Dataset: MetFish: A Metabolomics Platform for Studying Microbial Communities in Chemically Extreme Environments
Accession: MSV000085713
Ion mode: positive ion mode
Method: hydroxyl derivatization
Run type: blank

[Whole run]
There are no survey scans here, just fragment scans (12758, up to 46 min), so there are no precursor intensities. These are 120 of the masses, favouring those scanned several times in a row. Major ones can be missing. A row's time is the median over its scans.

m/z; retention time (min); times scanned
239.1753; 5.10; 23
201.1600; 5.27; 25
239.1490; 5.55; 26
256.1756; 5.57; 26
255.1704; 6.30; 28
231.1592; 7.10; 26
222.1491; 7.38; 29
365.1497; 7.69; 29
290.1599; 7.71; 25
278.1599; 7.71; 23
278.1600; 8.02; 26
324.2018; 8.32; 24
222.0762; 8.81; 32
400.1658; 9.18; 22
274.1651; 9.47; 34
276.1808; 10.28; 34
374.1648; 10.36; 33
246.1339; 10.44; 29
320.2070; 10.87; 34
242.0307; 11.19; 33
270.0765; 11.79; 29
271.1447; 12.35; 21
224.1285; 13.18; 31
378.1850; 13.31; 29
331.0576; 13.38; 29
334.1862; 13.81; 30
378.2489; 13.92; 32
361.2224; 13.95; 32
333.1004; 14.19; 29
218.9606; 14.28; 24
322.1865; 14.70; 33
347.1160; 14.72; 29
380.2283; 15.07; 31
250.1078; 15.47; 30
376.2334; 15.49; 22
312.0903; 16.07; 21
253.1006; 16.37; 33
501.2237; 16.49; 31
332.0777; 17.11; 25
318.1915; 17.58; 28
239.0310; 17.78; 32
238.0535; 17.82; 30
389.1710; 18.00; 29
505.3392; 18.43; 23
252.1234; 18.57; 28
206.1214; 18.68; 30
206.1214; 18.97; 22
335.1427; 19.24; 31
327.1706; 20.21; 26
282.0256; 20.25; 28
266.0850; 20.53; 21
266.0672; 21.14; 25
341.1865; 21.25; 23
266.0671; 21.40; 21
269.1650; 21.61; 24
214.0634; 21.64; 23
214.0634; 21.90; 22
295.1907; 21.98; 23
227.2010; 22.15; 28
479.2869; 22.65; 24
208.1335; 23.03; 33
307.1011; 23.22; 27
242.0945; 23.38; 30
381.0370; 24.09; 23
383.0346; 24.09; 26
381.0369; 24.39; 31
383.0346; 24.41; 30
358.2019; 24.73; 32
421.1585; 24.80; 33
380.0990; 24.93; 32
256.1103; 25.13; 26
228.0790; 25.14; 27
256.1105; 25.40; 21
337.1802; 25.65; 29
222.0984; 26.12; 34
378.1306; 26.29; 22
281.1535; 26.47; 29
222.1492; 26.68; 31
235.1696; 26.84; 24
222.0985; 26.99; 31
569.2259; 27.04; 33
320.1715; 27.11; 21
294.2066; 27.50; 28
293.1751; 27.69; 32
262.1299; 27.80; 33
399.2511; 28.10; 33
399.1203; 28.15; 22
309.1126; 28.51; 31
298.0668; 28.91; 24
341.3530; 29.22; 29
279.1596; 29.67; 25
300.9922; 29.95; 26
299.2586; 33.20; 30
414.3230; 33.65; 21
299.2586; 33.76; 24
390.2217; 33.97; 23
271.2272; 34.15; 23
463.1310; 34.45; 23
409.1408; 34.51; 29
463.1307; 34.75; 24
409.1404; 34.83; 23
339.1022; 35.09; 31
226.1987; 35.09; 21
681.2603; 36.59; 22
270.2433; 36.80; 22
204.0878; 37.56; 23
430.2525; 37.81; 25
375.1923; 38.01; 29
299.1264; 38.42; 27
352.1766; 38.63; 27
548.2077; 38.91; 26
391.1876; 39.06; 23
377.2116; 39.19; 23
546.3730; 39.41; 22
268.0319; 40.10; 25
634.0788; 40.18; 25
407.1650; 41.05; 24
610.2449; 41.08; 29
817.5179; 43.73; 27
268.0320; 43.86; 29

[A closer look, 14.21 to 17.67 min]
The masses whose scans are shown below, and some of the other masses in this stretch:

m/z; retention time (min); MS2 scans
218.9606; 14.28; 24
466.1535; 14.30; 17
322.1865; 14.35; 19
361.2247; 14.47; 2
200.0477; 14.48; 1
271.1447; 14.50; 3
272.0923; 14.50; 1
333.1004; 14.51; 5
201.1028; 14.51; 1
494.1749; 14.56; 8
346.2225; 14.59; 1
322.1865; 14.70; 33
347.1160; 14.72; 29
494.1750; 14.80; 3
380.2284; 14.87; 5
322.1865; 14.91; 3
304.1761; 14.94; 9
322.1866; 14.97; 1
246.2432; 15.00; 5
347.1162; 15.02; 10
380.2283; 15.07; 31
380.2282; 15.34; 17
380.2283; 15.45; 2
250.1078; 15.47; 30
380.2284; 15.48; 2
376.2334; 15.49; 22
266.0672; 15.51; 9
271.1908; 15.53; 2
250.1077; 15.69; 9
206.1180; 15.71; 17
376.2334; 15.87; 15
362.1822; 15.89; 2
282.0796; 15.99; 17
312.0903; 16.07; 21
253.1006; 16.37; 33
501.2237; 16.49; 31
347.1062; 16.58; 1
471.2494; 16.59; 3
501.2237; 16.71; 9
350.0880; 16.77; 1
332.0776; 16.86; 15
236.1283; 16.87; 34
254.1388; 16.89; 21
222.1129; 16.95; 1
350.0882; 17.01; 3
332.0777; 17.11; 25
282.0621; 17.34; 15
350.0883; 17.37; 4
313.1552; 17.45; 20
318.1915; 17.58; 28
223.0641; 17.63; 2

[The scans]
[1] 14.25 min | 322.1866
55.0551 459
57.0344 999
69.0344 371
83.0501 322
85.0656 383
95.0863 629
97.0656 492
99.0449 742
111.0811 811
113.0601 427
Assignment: Likely formula C14H24O7 ([M+NH4]+, ion C14H28NO7+). Estimated probability 0.96.
Candidates for C14H24O7 [M+NH4]+, with the chance of each: 7% OCC(COCC1CO1)(COCC1CO1)COCC1CO1; 3% 1,2,4-tris(oxiran-2-ylmethoxy)pentan-3-ol, CC(OCC1CO1)C(O)C(COCC1CO1)OCC1CO1; 90% other
Annotated peaks: 55.0551 = C4H7+; 57.0344 = C3H5O+; 69.0344 = C4H5O+; 83.0501 = C5H7O+; 85.0656 = C5H9O+; 95.0863 = C7H11+; 97.0656 = C6H9O+; 99.0449 = C5H7O2+; 111.0811 = C7H11O+; 113.0601 = C6H9O2+

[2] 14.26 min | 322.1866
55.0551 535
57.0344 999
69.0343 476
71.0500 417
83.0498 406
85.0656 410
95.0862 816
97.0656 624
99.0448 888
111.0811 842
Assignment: Likely formula C14H24O7 ([M+NH4]+, ion C14H28NO7+). Estimated probability 0.96.
Candidates for C14H24O7 [M+NH4]+, with the chance of each: 7% OCC(COCC1CO1)(COCC1CO1)COCC1CO1; 3% 1,2,4-tris(oxiran-2-ylmethoxy)pentan-3-ol, CC(OCC1CO1)C(O)C(COCC1CO1)OCC1CO1; 90% other
Annotated peaks: 55.0551 = C4H7+; 57.0344 = C3H5O+; 69.0343 = C4H5O+; 71.0500 = C4H7O+; 83.0498 = C5H7O+; 85.0656 = C5H9O+; 95.0862 = C7H11+; 97.0656 = C6H9O+; 99.0448 = C5H7O2+; 111.0811 = C7H11O+

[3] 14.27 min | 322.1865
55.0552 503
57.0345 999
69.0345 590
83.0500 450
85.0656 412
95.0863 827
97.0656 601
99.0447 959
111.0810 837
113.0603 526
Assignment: Likely formula C14H24O7 ([M+NH4]+, ion C14H28NO7+). Estimated probability 0.96.
Candidates for C14H24O7 [M+NH4]+, with the chance of each: 7% OCC(COCC1CO1)(COCC1CO1)COCC1CO1; 3% 1,2,4-tris(oxiran-2-ylmethoxy)pentan-3-ol, CC(OCC1CO1)C(O)C(COCC1CO1)OCC1CO1; 90% other
Annotated peaks: 55.0552 = C4H7+; 57.0345 = C3H5O+; 69.0345 = C4H5O+; 83.0500 = C5H7O+; 85.0656 = C5H9O+; 95.0863 = C7H11+; 97.0656 = C6H9O+; 99.0447 = C5H7O2+; 111.0810 = C7H11O+; 113.0603 = C6H9O2+

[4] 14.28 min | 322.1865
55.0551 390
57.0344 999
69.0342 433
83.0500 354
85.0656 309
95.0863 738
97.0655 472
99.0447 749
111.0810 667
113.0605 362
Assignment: Likely formula C14H24O7 ([M+NH4]+, ion C14H28NO7+). Estimated probability 0.96.
Candidates for C14H24O7 [M+NH4]+, with the chance of each: 7% OCC(COCC1CO1)(COCC1CO1)COCC1CO1; 3% 1,2,4-tris(oxiran-2-ylmethoxy)pentan-3-ol, CC(OCC1CO1)C(O)C(COCC1CO1)OCC1CO1; 90% other
Annotated peaks: 55.0551 = C4H7+; 57.0344 = C3H5O+; 69.0342 = C4H5O+; 83.0500 = C5H7O+; 85.0656 = C5H9O+; 95.0863 = C7H11+; 97.0655 = C6H9O+; 99.0447 = C5H7O2+; 111.0810 = C7H11O+; 113.0605 = C6H9O2+

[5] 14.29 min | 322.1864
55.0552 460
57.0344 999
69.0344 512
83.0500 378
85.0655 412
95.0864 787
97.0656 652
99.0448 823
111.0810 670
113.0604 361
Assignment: Likely formula C14H24O7 ([M+NH4]+, ion C14H28NO7+). Estimated probability 0.96.
Candidates for C14H24O7 [M+NH4]+, with the chance of each: 7% OCC(COCC1CO1)(COCC1CO1)COCC1CO1; 3% 1,2,4-tris(oxiran-2-ylmethoxy)pentan-3-ol, CC(OCC1CO1)C(O)C(COCC1CO1)OCC1CO1; 90% other
Annotated peaks: 55.0552 = C4H7+; 57.0344 = C3H5O+; 69.0344 = C4H5O+; 83.0500 = C5H7O+; 85.0655 = C5H9O+; 95.0864 = C7H11+; 97.0656 = C6H9O+; 99.0448 = C5H7O2+; 111.0810 = C7H11O+; 113.0604 = C6H9O2+

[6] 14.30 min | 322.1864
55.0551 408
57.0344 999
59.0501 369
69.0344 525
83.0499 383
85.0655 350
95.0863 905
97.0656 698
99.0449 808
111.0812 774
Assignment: Likely formula C14H24O7 ([M+NH4]+, ion C14H28NO7+). Estimated probability 0.96.
Candidates for C14H24O7 [M+NH4]+, with the chance of each: 7% OCC(COCC1CO1)(COCC1CO1)COCC1CO1; 3% 1,2,4-tris(oxiran-2-ylmethoxy)pentan-3-ol, CC(OCC1CO1)C(O)C(COCC1CO1)OCC1CO1; 90% other
Annotated peaks: 55.0551 = C4H7+; 57.0344 = C3H5O+; 59.0501 = C3H7O+; 69.0344 = C4H5O+; 83.0499 = C5H7O+; 85.0655 = C5H9O+; 95.0863 = C7H11+; 97.0656 = C6H9O+; 99.0449 = C5H7O2+; 111.0812 = C7H11O+

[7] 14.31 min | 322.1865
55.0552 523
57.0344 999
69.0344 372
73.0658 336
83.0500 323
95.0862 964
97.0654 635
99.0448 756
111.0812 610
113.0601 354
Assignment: Likely formula C14H24O7 ([M+NH4]+, ion C14H28NO7+). Estimated probability 0.96.
Candidates for C14H24O7 [M+NH4]+, with the chance of each: 7% OCC(COCC1CO1)(COCC1CO1)COCC1CO1; 3% 1,2,4-tris(oxiran-2-ylmethoxy)pentan-3-ol, CC(OCC1CO1)C(O)C(COCC1CO1)OCC1CO1; 90% other
Annotated peaks: 55.0552 = C4H7+; 57.0344 = C3H5O+; 69.0344 = C4H5O+; 73.0658 = C4H9O+; 83.0500 = C5H7O+; 95.0862 = C7H11+; 97.0654 = C6H9O+; 99.0448 = C5H7O2+; 111.0812 = C7H11O+; 113.0601 = C6H9O2+

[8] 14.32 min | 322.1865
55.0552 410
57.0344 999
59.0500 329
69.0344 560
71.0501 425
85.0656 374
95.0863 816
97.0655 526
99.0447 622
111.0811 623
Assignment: Likely formula C14H24O7 ([M+NH4]+, ion C14H28NO7+). Estimated probability 0.97.
Candidates for C14H24O7 [M+NH4]+, with the chance of each: 7% OCC(COCC1CO1)(COCC1CO1)COCC1CO1; 3% 1,2,4-tris(oxiran-2-ylmethoxy)pentan-3-ol, CC(OCC1CO1)C(O)C(COCC1CO1)OCC1CO1; 90% other
Annotated peaks: 55.0552 = C4H7+; 57.0344 = C3H5O+; 59.0500 = C3H7O+; 69.0344 = C4H5O+; 71.0501 = C4H7O+; 85.0656 = C5H9O+; 95.0863 = C7H11+; 97.0655 = C6H9O+; 99.0447 = C5H7O2+; 111.0811 = C7H11O+

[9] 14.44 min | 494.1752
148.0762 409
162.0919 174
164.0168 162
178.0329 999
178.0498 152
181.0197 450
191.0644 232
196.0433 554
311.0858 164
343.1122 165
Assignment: Likely formula C26H27N3O5S ([M+H]+, ion C26H28N3O5S+). Estimated probability 0.75.
Annotated peaks: 148.0762 = C9H10NO+; 162.0919 = C10H12NO+; 164.0168 = C8H6NOS+; 178.0329 = C9H8NOS+; 181.0197 = C8H7NO2S+•; 191.0644 = C10H11N2S+; 196.0433 = C9H10NO2S+; 311.0858 = C17H15N2O2S+ loss of C9H13NO3; 343.1122 = C18H19N2O3S+ loss of C8H9NO2

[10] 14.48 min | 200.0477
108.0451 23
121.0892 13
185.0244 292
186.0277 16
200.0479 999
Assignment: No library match. Ranked ion formulas (unconfirmed): C9H11ClNO2+ 0.70; C8H11NO3P+ 0.28. If right, neutral C9H10ClNO2, [M+H]+. Fragments with one fitting formula: 108.0451 C6H6NO+.

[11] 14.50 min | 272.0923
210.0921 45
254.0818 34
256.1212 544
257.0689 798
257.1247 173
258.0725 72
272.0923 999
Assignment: Best ion formula, uncertain: C15H14NO4+. Estimated probability 0.74.
Annotated peaks: 210.0921 = C14H12NO+ loss of CH2O3; 254.0818 = C15H12NO3+ loss of H2O; 257.0689 = C14H11NO4+•; 272.0923 = C15H14NO4+ (precursor)

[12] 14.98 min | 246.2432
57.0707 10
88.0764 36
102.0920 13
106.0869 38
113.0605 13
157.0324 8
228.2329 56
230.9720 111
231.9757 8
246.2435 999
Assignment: Ion formula C14H32NO2+; adduct and structure open. Estimated probability 0.98. Likely class: Fatty Acyls.
Annotated peaks: 57.0707 = C4H9+ loss of C10H23NO2; 228.2329 = C14H30NO+ loss of H2O; 246.2435 = C14H32NO2+ (precursor)

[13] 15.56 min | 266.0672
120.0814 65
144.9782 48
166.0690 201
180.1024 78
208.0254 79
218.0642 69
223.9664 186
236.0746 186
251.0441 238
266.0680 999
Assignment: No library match. No confident formula. Neutral losses: CH4S to 218.0642. Fragments with one fitting formula: 120.0814 C8H10N+.

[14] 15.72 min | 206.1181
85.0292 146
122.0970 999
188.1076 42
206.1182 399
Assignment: Likely formula C12H15NO2 ([M+H]+, ion C12H16NO2+). Estimated probability 0.99. Likely class: Benzene and substituted derivatives.
Candidates for C12H15NO2 [M+H]+, with the chance of each: 20% N-(2,4-Dimethylphenyl)-3-oxobutanamide, CC(=O)CC(=O)Nc1ccc(C)cc1C; 13% N-(2,3-dimethylphenyl)-3-oxobutanamide, CC(=O)CC(=O)Nc1cccc(C)c1C; 8% N-(2,6-dimethylphenyl)-3-oxobutanamide, CC(=O)CC(=O)Nc1c(C)cccc1C; 6% N-(3,4-dimethylphenyl)-3-oxobutanamide, CC(=O)CC(=O)Nc1ccc(C)c(C)c1; 6% N-(3,5-dimethylphenyl)-3-oxobutanamide, CC(=O)CC(=O)Nc1cc(C)cc(C)c1; 47% other
Annotated peaks: 85.0292 = C4H5O2+ loss of C8H11N; 122.0970 = C8H12N+ loss of C4H4O2; 188.1076 = C12H14NO+ loss of H2O; 206.1182 = C12H16NO2+ (precursor)

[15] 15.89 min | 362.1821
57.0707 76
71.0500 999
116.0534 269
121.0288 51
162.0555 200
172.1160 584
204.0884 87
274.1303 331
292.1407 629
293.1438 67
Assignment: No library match. No confident formula. Fragments with one fitting formula: 71.0500 C4H7O+, 57.0707 C4H9+.

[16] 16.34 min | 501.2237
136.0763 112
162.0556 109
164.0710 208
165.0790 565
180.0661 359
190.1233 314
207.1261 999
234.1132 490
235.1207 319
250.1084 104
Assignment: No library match. Ranked ion formulas (unconfirmed): C26H33N2O8+ 0.52. If C26H33N2O8+: assigned product ions: 250.1084 C13H16NO4+, 234.1132 C13H16NO3+, 190.1233 C12H16NO+, 180.0661 C9H10NO3+, 164.0710 C9H10NO2+, 162.0556 C9H8NO2+, 136.0763 C8H10NO+.

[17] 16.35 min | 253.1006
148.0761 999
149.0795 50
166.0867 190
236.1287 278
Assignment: Best ion formula, uncertain: C12H17N2O2S+. This ion alone may not settle the call. Estimated probability 0.68.
Annotated peaks: 148.0761 = C9H10NO+ loss of C3H7NOS; 166.0867 = C9H12NO2+ loss of C3H5NS

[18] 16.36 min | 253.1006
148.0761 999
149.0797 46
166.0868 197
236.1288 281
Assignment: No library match. Ranked ion formulas (unconfirmed): C12H17N2O2S+ 0.86. If right, neutral C12H16N2O2S, [M+H]+. If C12H17N2O2S+: fragments: 166.0868 C9H12NO2+, 148.0761 C9H10NO+.

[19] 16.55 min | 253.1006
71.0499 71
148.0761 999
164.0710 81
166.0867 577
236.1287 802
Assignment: Best ion formula, uncertain: C12H17N2O2S+. This ion alone may not settle the call. Estimated probability 0.65.
Annotated peaks: 71.0499 = C4H7O+ loss of C8H10N2OS; 148.0761 = C9H10NO+ loss of C3H7NOS; 164.0710 = C9H10NO2+ loss of C3H7NS; 166.0867 = C9H12NO2+ loss of C3H5NS

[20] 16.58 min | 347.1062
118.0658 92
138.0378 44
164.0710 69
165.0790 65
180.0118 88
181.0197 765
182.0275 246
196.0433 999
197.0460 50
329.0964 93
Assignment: Likely formula C17H18N2O4S ([M+H]+, ion C17H19N2O4S+). Estimated probability 0.73.
Annotated peaks: 118.0658 = C8H8N+; 138.0378 = C7H8NS+; 164.0710 = C9H10NO2+ loss of C8H9NO2S; 180.0118 = C8H6NO2S+ loss of C9H13NO2; 181.0197 = C8H7NO2S+•; 182.0275 = C8H8NO2S+ loss of C9H11NO2; 196.0433 = C9H10NO2S+ loss of C8H9NO2; 329.0964 = C17H17N2O3S+ loss of H2O

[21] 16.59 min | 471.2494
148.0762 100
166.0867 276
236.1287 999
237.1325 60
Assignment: Best ion formula, uncertain: C26H35N2O6+. Estimated probability 0.78. Likely class: Benzene and substituted derivatives.
Annotated peaks: 148.0762 = C9H10NO+; 166.0867 = C9H12NO2+; 236.1287 = C13H18NO3+

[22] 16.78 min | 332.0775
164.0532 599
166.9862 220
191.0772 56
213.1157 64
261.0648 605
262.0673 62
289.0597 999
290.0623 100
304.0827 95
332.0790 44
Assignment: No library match. Ranked ion formulas (unconfirmed): C11H19NNaO7S+ 0.16.

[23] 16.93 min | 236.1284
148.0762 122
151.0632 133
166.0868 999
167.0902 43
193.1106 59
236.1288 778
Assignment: Ion formula C13H18NO3+; adduct and structure open. Estimated probability 1.00.
Annotated peaks: 148.0762 = C9H10NO+ loss of C4H8O2; 151.0632 = C8H9NO2+•; 166.0868 = C9H12NO2+ loss of C4H6O; 236.1288 = C13H18NO3+ (precursor)

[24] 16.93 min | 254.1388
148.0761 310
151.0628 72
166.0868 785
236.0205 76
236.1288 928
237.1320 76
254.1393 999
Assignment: Likely formula C13H19NO4 ([M+H]+, ion C13H20NO4+). Estimated probability 0.98. Likely class: Benzene and substituted derivatives.
Annotated peaks: 148.0761 = C9H10NO+ loss of C4H10O3; 166.0868 = C9H12NO2+ loss of C4H8O2; 236.1288 = C13H18NO3+ loss of H2O; 254.1393 = C13H20NO4+ (precursor)

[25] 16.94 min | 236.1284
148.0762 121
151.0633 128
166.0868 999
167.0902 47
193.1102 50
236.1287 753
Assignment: Ion formula C13H18NO3+; adduct and structure open. Estimated probability 1.00.
Annotated peaks: 148.0762 = C9H10NO+ loss of C4H8O2; 151.0633 = C8H9NO2+•; 166.0868 = C9H12NO2+ loss of C4H6O; 236.1287 = C13H18NO3+ (precursor)

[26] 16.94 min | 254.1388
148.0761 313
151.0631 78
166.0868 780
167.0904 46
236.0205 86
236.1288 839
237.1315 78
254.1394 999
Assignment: Likely formula C13H19NO4 ([M+H]+, ion C13H20NO4+). Estimated probability 0.98. Likely class: Benzene and substituted derivatives.
Annotated peaks: 148.0761 = C9H10NO+ loss of C4H10O3; 166.0868 = C9H12NO2+ loss of C4H8O2; 236.1288 = C13H18NO3+ loss of H2O; 254.1394 = C13H20NO4+ (precursor)

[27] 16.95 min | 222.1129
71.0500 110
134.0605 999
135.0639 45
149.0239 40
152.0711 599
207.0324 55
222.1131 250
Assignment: Likely formula C12H15NO3 ([M+H]+, ion C12H16NO3+). Estimated probability 0.99. Likely class: Benzene and substituted derivatives.
Candidates for C12H15NO3 [M+H]+, with the chance of each: 9% CNc1ccc(C(=O)OCC=CCO)cc1 (in silico); 5% oxolan-3-yl 4-(methylamino)benzoate, CNc1ccc(C(=O)OC2CCOC2)cc1; 86% other
Annotated peaks: 71.0500 = C4H7O+ loss of C8H9NO2; 134.0605 = C8H8NO+ loss of C4H8O2; 149.0239 = C8H5O3+ loss of C4H11N; 152.0711 = C8H10NO2+ loss of C4H6O; 222.1131 = C12H16NO3+ (precursor)

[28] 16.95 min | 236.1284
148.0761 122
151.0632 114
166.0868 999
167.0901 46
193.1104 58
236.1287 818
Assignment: Ion formula C13H18NO3+; adduct and structure open. Estimated probability 1.00.
Annotated peaks: 148.0761 = C9H10NO+ loss of C4H8O2; 151.0632 = C8H9NO2+•; 166.0868 = C9H12NO2+ loss of C4H6O; 236.1287 = C13H18NO3+ (precursor)

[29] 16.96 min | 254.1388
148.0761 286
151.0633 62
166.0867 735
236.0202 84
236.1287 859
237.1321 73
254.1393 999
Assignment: Likely formula C13H19NO4 ([M+H]+, ion C13H20NO4+). Estimated probability 0.93. Likely class: Benzene and substituted derivatives.
Annotated peaks: 148.0761 = C9H10NO+ loss of C4H10O3; 166.0867 = C9H12NO2+ loss of C4H8O2; 236.1287 = C13H18NO3+ loss of H2O; 254.1393 = C13H20NO4+ (precursor)

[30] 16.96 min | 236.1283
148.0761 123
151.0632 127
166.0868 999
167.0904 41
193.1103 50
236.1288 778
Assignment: Ion formula C13H18NO3+; adduct and structure open. Estimated probability 1.00.
Annotated peaks: 148.0761 = C9H10NO+ loss of C4H8O2; 151.0632 = C8H9NO2+•; 166.0868 = C9H12NO2+ loss of C4H6O; 236.1288 = C13H18NO3+ (precursor)

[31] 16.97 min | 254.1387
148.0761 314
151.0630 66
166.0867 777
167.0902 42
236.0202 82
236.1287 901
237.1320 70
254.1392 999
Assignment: Likely formula C13H19NO4 ([M+H]+, ion C13H20NO4+). Estimated probability 0.93. Likely class: Benzene and substituted derivatives.
Annotated peaks: 148.0761 = C9H10NO+ loss of C4H10O3; 166.0867 = C9H12NO2+ loss of C4H8O2; 236.1287 = C13H18NO3+ loss of H2O; 254.1392 = C13H20NO4+ (precursor)

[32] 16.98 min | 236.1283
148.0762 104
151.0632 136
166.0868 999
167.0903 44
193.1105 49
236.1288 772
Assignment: Ion formula C13H18NO3+; adduct and structure open. Estimated probability 1.00.
Annotated peaks: 148.0762 = C9H10NO+ loss of C4H8O2; 151.0632 = C8H9NO2+•; 166.0868 = C9H12NO2+ loss of C4H6O; 236.1288 = C13H18NO3+ (precursor)

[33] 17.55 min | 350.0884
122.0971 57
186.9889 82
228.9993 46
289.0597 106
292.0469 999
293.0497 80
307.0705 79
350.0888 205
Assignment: Best ion formula, uncertain: C17H20NO3S2+. Estimated probability 0.53.
Annotated peaks: 122.0971 = C8H12N+; 186.9889 = C7H7O2S2+ loss of C10H13NO; 228.9993 = C9H9O3S2+ loss of C8H11N; 289.0597 = C15H15NOS2+•; 292.0469 = C14H14NO2S2+ loss of C3H6O; 350.0888 = C17H20NO3S2+ (precursor)

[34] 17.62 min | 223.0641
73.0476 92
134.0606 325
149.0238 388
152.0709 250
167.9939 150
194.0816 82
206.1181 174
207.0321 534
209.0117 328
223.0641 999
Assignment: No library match. No confident formula.

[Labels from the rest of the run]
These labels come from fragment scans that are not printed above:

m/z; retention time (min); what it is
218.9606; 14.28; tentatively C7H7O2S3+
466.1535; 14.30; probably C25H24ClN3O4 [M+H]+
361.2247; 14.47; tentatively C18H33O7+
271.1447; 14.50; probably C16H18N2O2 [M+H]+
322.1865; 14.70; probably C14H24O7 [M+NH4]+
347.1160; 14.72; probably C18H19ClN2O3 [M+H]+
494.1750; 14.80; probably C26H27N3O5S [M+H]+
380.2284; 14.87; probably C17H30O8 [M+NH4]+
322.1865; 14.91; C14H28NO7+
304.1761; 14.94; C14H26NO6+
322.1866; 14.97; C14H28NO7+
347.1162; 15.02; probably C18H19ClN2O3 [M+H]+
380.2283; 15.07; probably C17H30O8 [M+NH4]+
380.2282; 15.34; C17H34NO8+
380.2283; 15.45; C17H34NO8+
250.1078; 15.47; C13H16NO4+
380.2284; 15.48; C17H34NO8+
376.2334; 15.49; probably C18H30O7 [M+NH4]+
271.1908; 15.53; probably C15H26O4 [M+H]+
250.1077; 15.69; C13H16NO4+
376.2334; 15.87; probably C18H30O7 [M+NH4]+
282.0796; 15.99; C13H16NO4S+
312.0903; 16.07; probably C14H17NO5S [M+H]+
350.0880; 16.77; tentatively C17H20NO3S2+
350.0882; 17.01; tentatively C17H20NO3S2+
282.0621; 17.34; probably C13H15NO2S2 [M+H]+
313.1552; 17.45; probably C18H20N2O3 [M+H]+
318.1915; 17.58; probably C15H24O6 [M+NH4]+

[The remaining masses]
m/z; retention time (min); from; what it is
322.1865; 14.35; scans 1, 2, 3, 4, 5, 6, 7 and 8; probably C14H24O7 [M+NH4]+
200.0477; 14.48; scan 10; unknown
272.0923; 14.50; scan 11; tentatively C15H14NO4+
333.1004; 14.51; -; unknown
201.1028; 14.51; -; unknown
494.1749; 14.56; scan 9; probably C26H27N3O5S [M+H]+
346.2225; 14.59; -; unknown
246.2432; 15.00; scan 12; C14H32NO2+
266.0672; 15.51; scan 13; unknown
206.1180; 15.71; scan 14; probably C12H15NO2 [M+H]+
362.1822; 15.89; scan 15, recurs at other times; unknown (perhaps background, or a peak's tail)
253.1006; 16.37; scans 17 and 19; tentatively C12H17N2O2S+
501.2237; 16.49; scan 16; unknown
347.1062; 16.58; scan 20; probably C17H18N2O4S [M+H]+
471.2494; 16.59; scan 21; tentatively C26H35N2O6+
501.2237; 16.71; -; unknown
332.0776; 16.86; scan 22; unknown
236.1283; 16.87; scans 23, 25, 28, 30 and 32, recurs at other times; C13H18NO3+ (perhaps background, or a peak's tail)
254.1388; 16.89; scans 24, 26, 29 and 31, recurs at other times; probably C13H19NO4 [M+H]+ (perhaps background, or a peak's tail)
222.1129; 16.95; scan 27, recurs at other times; probably C12H15NO3 [M+H]+ (perhaps background, or a peak's tail)
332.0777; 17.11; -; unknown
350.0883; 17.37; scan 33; tentatively C17H20NO3S2+
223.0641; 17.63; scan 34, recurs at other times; unknown (perhaps background, or a peak's tail)